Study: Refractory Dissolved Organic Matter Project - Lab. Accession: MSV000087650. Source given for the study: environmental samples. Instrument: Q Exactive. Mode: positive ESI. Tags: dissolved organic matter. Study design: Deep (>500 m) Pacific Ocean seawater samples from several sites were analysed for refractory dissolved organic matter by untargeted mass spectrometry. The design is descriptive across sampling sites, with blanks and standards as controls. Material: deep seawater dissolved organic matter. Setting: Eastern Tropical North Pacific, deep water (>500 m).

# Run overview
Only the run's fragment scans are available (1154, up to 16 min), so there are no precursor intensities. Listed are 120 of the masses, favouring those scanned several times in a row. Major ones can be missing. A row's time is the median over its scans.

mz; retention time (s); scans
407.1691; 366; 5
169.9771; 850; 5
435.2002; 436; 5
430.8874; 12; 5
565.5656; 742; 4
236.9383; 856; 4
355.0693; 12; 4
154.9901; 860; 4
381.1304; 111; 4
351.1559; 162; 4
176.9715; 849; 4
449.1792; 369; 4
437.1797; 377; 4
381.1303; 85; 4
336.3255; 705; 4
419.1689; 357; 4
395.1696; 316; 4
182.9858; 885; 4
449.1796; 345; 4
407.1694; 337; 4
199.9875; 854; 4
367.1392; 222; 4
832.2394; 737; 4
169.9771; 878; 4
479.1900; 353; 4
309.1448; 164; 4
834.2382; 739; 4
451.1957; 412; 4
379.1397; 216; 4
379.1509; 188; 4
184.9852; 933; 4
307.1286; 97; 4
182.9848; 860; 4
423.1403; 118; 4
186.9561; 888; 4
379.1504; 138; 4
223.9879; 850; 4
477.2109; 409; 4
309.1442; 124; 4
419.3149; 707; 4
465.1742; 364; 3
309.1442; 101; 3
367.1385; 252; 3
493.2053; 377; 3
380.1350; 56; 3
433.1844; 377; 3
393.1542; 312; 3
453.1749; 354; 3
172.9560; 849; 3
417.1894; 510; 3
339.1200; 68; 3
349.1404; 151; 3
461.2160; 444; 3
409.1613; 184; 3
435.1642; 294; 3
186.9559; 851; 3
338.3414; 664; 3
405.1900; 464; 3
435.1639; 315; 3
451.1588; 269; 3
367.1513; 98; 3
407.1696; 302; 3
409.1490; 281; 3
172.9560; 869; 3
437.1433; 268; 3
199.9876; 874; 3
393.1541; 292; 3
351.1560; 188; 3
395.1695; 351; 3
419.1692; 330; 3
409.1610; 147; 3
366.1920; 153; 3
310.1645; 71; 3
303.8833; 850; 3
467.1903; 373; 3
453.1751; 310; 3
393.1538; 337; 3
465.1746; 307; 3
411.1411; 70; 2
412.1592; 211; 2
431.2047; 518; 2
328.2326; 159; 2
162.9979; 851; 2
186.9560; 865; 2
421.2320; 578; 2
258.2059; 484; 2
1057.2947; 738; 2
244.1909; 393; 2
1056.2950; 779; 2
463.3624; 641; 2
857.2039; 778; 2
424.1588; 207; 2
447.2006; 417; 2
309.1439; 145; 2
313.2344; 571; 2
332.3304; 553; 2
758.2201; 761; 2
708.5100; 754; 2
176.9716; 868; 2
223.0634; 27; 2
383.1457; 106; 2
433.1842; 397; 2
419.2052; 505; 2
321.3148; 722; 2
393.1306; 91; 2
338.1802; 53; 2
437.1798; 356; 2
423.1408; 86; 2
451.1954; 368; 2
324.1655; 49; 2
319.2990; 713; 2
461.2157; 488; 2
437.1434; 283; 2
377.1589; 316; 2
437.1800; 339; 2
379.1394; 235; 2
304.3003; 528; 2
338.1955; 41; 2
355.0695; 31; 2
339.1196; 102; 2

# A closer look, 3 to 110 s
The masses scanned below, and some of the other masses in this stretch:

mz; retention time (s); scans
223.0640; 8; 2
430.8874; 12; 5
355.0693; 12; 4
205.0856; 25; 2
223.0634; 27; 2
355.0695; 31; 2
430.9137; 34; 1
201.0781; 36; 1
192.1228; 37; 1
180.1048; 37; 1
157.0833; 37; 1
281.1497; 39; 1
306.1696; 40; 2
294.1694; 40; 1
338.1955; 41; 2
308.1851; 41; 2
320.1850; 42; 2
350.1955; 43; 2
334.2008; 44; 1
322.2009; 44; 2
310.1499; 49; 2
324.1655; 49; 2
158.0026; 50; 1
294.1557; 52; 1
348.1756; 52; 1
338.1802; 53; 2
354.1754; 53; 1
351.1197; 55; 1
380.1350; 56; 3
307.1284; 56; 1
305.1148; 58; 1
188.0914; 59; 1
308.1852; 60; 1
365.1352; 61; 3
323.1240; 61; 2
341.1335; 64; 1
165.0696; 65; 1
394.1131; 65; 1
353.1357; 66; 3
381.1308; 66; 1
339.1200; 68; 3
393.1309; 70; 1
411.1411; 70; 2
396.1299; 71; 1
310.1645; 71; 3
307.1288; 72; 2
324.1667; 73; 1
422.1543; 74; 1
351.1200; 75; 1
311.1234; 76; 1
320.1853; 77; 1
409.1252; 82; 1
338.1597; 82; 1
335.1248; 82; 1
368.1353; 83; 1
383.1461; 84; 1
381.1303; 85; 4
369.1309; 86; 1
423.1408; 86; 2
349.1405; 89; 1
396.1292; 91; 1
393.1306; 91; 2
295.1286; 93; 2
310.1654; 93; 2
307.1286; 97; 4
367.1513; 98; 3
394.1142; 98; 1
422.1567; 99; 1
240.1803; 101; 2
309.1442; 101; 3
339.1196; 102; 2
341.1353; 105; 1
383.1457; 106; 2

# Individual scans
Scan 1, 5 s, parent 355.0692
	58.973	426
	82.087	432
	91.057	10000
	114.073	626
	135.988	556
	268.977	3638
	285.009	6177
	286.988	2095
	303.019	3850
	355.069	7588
Likely siloxane background ion. A better scan would help confirm this. (p = 0.93)

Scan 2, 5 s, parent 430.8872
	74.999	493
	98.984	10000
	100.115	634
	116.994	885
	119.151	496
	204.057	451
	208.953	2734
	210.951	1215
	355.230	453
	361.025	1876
Likely inorganic or metal-containing ion. (p = 0.80)

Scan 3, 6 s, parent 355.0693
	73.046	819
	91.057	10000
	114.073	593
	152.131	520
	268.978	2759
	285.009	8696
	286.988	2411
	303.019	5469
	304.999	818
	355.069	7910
Likely siloxane background ion. A better scan would help confirm this. (p = 0.93)

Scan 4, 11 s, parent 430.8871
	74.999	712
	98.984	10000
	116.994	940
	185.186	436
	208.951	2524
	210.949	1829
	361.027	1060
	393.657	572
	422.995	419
Likely inorganic or metal-containing ion. (p = 0.80)

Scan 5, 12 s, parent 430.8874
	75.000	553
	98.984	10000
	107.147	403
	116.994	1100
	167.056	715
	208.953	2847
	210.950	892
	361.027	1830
Likely inorganic or metal-containing ion. (p = 0.80)

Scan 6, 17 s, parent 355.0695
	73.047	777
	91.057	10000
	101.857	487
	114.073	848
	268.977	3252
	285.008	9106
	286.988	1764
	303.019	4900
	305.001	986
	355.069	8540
Likely siloxane background ion. A better scan would help confirm this. (p = 0.93)

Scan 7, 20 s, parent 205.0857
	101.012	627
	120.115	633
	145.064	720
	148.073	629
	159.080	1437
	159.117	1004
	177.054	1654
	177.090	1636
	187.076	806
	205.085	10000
Composition C12H13O3+; not identified further. (p = 0.98).
Structure candidates for C12H12O3 [M+H]+, most likely first:
7-hydroxy-3,7-dimethylcyclohepta[b]pyran-2-one, Cc1cc2c(oc1=O)C=CC(C)(O)C=C2, p=20%
other, p=80%
Assigned peaks:
145.064 C10H9O+ loss of C2H4O2
159.080 C11H11O+ loss of CH2O2
177.054 C10H9O3+ loss of C2H4
177.090 C11H13O2+ loss of CO
205.085 precursor

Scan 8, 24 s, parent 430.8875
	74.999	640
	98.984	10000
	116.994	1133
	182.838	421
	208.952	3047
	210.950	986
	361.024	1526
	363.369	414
Likely inorganic or metal-containing ion. (p = 0.80)

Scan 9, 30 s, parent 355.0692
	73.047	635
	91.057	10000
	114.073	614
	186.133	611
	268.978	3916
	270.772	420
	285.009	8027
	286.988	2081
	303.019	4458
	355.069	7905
Likely siloxane background ion. A better scan would help confirm this. (p = 0.93)

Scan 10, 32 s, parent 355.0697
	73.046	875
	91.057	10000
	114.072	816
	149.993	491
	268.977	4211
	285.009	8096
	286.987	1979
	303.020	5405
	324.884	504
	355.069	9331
Likely siloxane background ion. A better scan would help confirm this. (p = 0.93)

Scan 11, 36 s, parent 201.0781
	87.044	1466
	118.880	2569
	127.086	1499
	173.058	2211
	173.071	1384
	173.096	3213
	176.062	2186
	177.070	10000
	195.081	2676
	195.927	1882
Low-mass fragments fit 127.086 C6H11N2O+.

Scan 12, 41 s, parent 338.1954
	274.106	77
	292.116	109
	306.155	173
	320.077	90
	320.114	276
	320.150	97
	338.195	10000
Tentative composition C18H28NO5+. This ion alone may not settle the call.

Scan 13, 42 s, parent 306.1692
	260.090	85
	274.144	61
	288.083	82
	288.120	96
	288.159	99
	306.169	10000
Tentative composition C17H24NO4+. A better scan would help confirm this.

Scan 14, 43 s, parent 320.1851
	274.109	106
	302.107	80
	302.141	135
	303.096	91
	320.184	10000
Tentative composition C18H26NO4+.

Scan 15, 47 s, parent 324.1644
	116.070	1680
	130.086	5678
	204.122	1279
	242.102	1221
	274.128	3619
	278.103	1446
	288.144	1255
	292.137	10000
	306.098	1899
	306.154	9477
Ion C13H26NO8+, likely [M+H]+ of C13H25NO8; structure open. (p = 0.93). Class: Organooxygen compounds.
Assigned peaks:
116.070 C5H10NO2+
130.086 C6H12NO2+
204.122 C9H18NO4+
242.102 C11H16NO5+
274.128 C12H20NO6+
288.144 C13H22NO6+ loss of 2 H2O
292.137 C12H22NO7+ loss of CH4O
306.154 C13H24NO7+ loss of H2O

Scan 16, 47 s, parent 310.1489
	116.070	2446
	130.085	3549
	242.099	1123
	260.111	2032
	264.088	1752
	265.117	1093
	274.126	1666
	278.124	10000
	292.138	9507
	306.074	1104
Ion C12H24NO8+, likely [M+H]+ of C12H23NO8; structure open. (p = 0.93).
Structure candidates for C12H23NO8 [M+H]+, most likely first:
COC1OC(CO)C(O)C(O)C1C(O)C1NCC(O)C1O, p=5%
COC1OC(CO)C(O)C(C(O)C2NCC(O)C2O)C1O, p=4%
COC1OC(CN2CC(O)C(O)C2CO)C(O)C(O)C1O, p=3%
other, p=88%
Assigned peaks:
116.070 C5H10NO2+
130.085 C6H12NO2+
260.111 C11H18NO6+
274.126 C12H20NO6+ loss of 2 H2O
292.138 C12H22NO7+ loss of H2O

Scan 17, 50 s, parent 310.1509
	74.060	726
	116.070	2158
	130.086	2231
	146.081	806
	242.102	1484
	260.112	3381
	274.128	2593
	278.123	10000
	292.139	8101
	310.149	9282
Ion C12H24NO8+, likely [M+H]+ of C12H23NO8; structure open. (p = 0.98).
Assigned peaks:
74.060 C3H8NO+
116.070 C5H10NO2+
130.086 C6H12NO2+
146.081 C6H12NO3+
242.102 C11H16NO5+
260.112 C11H18NO6+
274.128 C12H20NO6+ loss of 2 H2O
278.123 C11H20NO7+ loss of CH4O
292.139 C12H22NO7+ loss of H2O
310.149 precursor

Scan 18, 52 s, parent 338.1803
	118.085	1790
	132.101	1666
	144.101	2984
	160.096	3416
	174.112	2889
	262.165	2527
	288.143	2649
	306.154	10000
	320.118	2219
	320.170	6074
Ion C14H28NO8+, likely [M+H]+ of C14H27NO8; structure open. (p = 0.77).
Assigned peaks:
118.085 C5H12NO2+
132.101 C6H14NO2+
144.101 C7H14NO2+
160.096 C7H14NO3+
174.112 C8H16NO3+
262.165 C12H24NO5+ loss of C2H4O3
288.143 C13H22NO6+
306.154 C13H24NO7+ loss of CH4O
320.170 C14H26NO7+ loss of H2O

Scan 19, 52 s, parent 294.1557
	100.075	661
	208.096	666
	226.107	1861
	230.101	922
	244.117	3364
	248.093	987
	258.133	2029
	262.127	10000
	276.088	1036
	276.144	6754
Tentative composition C12H24NO7+. A better scan would help confirm this. (p = 0.59).
Assigned peaks:
100.075 C5H10NO+
208.096 C11H14NO3+
226.107 C11H16NO4+
230.101 C10H16NO5+
244.117 C11H18NO5+
258.133 C12H20NO5+ loss of 2 H2O
262.127 C11H20NO6+ loss of CH4O
276.144 C12H22NO6+ loss of H2O

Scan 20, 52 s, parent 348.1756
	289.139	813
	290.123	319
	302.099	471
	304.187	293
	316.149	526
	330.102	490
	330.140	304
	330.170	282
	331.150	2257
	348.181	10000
Ranked ion formulas (unconfirmed): C15H30N3O2S2+ 0.15. Precursor loses CH4O to 316.149.

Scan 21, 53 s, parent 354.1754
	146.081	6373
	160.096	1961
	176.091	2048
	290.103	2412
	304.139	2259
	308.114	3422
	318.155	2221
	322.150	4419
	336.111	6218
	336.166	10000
Low-mass fragments fit 160.096 C7H14NO3+, 146.081 C6H12NO3+.

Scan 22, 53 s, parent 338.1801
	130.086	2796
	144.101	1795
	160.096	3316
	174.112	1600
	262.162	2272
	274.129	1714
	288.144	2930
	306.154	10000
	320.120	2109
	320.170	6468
Ion C14H28NO8+, likely [M+H]+ of C14H27NO8; structure open. (p = 0.92).
Assigned peaks:
130.086 C6H12NO2+
144.101 C7H14NO2+
160.096 C7H14NO3+
174.112 C8H16NO3+
288.144 C13H22NO6+
306.154 C13H24NO7+ loss of CH4O
320.170 C14H26NO7+ loss of H2O

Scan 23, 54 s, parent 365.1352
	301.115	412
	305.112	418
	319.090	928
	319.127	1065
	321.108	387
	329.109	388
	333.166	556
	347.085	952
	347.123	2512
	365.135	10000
Likely metal adduct ion. (p = 0.54)

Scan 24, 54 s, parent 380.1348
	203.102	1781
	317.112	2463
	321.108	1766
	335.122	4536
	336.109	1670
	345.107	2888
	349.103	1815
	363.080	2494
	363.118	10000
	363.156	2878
Likely metal adduct ion. (p = 0.60)

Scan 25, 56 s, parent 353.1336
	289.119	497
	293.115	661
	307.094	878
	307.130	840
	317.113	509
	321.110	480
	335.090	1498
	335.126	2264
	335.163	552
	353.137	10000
Precursor loses 2 H2O to 317.113.

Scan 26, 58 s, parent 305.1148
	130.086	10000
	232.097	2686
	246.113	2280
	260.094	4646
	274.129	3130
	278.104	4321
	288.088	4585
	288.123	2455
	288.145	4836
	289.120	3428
Precursor loses NH3 to 288.088, HCN to 278.104, CH3NO to 260.094. Low-mass fragments fit 130.086 C6H12NO2+.

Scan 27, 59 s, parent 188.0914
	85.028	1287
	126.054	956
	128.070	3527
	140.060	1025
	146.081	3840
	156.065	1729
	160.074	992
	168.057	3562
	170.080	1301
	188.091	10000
Composition C8H14NO4+; not identified further. (p = 1.00).
Assigned peaks:
85.028 C4H5O2+
126.054 C6H8NO2+ loss of C2H6O2
128.070 C6H10NO2+ loss of C2H4O2
146.081 C6H12NO3+ loss of C2H2O
156.065 C7H10NO3+ loss of CH4O
170.080 C8H12NO3+ loss of H2O
188.091 precursor

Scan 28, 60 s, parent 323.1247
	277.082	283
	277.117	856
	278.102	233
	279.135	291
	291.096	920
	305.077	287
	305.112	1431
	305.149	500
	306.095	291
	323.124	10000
Composition C15H19N2O6+; not identified further. (p = 0.99).
Assigned peaks:
277.117 C14H17N2O4+ loss of CH2O2
278.102 C14H16NO5+ loss of CH3NO
291.096 C14H15N2O5+ loss of CH4O
305.112 C15H17N2O5+ loss of H2O
306.095 C15H16NO6+ loss of NH3
323.124 precursor

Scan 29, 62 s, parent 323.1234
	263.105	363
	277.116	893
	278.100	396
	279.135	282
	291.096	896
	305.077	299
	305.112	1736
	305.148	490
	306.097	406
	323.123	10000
Tentative composition C15H19N2O6+. (p = 0.53).
Assigned peaks:
277.116 C14H17N2O4+ loss of CH2O2
278.100 C14H16NO5+ loss of CH3NO
291.096 C14H15N2O5+ loss of CH4O
305.112 C15H17N2O5+ loss of H2O
306.097 C15H16NO6+ loss of NH3
323.123 precursor

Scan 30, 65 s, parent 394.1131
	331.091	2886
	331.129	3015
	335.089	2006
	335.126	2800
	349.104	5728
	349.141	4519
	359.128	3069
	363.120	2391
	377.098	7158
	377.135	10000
Not annotated.

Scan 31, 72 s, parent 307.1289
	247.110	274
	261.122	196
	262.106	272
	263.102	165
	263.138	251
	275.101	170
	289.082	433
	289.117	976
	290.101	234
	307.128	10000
Composition C15H19N2O5+; not identified further. (p = 0.99).
Assigned peaks:
261.122 C14H17N2O3+ loss of CH2O2
262.106 C14H16NO4+ loss of CH3NO
263.102 C13H15N2O4+ loss of C2H4O
263.138 C14H19N2O3+ loss of CO2
275.101 C14H15N2O4+ loss of CH4O
289.117 C15H17N2O4+ loss of H2O
290.101 C15H16NO5+ loss of NH3
307.128 precursor

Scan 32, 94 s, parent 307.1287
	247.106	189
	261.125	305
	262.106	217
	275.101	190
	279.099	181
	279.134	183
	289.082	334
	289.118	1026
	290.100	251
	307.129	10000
Composition C15H19N2O5+; not identified further. (p = 0.99).
Assigned peaks:
247.106 C13H15N2O3+ loss of C2H4O2
262.106 C14H16NO4+ loss of CH3NO
275.101 C14H15N2O4+ loss of CH4O
289.118 C15H17N2O4+ loss of H2O
290.100 C15H16NO5+ loss of NH3
307.129 precursor

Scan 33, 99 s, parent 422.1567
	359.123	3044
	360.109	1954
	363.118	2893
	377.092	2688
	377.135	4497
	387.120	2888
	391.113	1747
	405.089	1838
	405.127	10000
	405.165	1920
Ranked ion formulas (unconfirmed): C20H28N3O3S2+ 0.26; C22H25NNaO6+ 0.10. Precursor loses CH5N to 391.113, H2O + NH3 to 387.120, CH3NO to 377.135.

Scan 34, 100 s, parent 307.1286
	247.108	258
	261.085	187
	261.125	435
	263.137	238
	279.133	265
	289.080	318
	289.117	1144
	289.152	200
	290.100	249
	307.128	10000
Composition C15H19N2O5+; not identified further. (p = 0.99).
Assigned peaks:
263.137 C14H19N2O3+ loss of CO2
279.133 C14H19N2O4+ loss of CO
289.117 C15H17N2O4+ loss of H2O
290.100 C15H16NO5+ loss of NH3
307.128 precursor

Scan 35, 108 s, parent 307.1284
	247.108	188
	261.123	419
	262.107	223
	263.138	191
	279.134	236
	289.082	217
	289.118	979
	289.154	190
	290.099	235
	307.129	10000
Composition C15H19N2O5+; not identified further. (p = 0.99).
Assigned peaks:
261.123 C14H17N2O3+ loss of CH2O2
262.107 C14H16NO4+ loss of CH3NO
263.138 C14H19N2O3+ loss of CO2
279.134 C14H19N2O4+ loss of CO
289.118 C15H17N2O4+ loss of H2O
307.129 precursor

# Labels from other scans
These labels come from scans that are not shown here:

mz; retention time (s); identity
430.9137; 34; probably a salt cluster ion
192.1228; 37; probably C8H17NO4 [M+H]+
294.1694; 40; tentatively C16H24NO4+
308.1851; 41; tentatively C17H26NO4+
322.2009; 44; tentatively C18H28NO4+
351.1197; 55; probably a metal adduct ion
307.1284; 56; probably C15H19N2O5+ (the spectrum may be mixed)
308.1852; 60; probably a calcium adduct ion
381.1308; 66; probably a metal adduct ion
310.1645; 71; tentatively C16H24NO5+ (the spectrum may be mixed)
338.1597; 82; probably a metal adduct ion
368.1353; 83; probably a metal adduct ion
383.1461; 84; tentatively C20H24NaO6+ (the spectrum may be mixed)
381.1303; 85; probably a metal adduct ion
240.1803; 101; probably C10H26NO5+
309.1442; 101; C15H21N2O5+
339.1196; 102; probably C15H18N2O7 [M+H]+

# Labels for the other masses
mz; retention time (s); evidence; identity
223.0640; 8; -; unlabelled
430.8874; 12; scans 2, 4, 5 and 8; probably an inorganic or metal-containing ion
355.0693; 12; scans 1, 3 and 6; probably a siloxane background ion
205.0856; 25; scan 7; C12H13O3+
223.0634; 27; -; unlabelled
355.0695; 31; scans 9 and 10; probably a siloxane background ion
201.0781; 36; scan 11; unlabelled
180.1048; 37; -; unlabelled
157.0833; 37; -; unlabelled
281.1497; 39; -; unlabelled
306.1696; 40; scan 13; tentatively C17H24NO4+
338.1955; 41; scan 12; tentatively C18H28NO5+
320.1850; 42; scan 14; tentatively C18H26NO4+
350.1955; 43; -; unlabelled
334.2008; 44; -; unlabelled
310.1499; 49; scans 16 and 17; probably C12H23NO8 [M+H]+
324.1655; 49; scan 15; probably C13H25NO8 [M+H]+
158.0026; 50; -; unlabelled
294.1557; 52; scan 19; tentatively C12H24NO7+
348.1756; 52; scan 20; unlabelled
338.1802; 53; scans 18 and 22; probably C14H27NO8 [M+H]+
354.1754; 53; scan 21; unlabelled
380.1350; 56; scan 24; probably a metal adduct ion
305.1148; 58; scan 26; unlabelled
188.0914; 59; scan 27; C8H14NO4+
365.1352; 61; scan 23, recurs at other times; probably a metal adduct ion (perhaps background, or a peak's tail)
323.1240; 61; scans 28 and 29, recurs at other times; C15H19N2O6+ (perhaps background, or a peak's tail)
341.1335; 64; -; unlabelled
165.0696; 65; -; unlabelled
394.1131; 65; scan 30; unlabelled
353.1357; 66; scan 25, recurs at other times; unlabelled (perhaps background, or a peak's tail)
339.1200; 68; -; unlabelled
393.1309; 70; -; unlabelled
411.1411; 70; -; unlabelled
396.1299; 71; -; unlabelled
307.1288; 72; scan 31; C15H19N2O5+
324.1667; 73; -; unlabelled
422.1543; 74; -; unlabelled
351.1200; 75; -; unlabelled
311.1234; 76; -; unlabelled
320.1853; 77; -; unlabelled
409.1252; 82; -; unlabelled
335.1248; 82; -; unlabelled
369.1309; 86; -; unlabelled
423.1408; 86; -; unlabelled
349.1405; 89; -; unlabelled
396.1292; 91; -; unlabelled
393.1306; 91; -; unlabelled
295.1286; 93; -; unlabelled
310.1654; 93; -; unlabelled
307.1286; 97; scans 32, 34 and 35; C15H19N2O5+
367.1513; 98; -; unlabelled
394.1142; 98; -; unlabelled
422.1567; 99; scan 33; unlabelled
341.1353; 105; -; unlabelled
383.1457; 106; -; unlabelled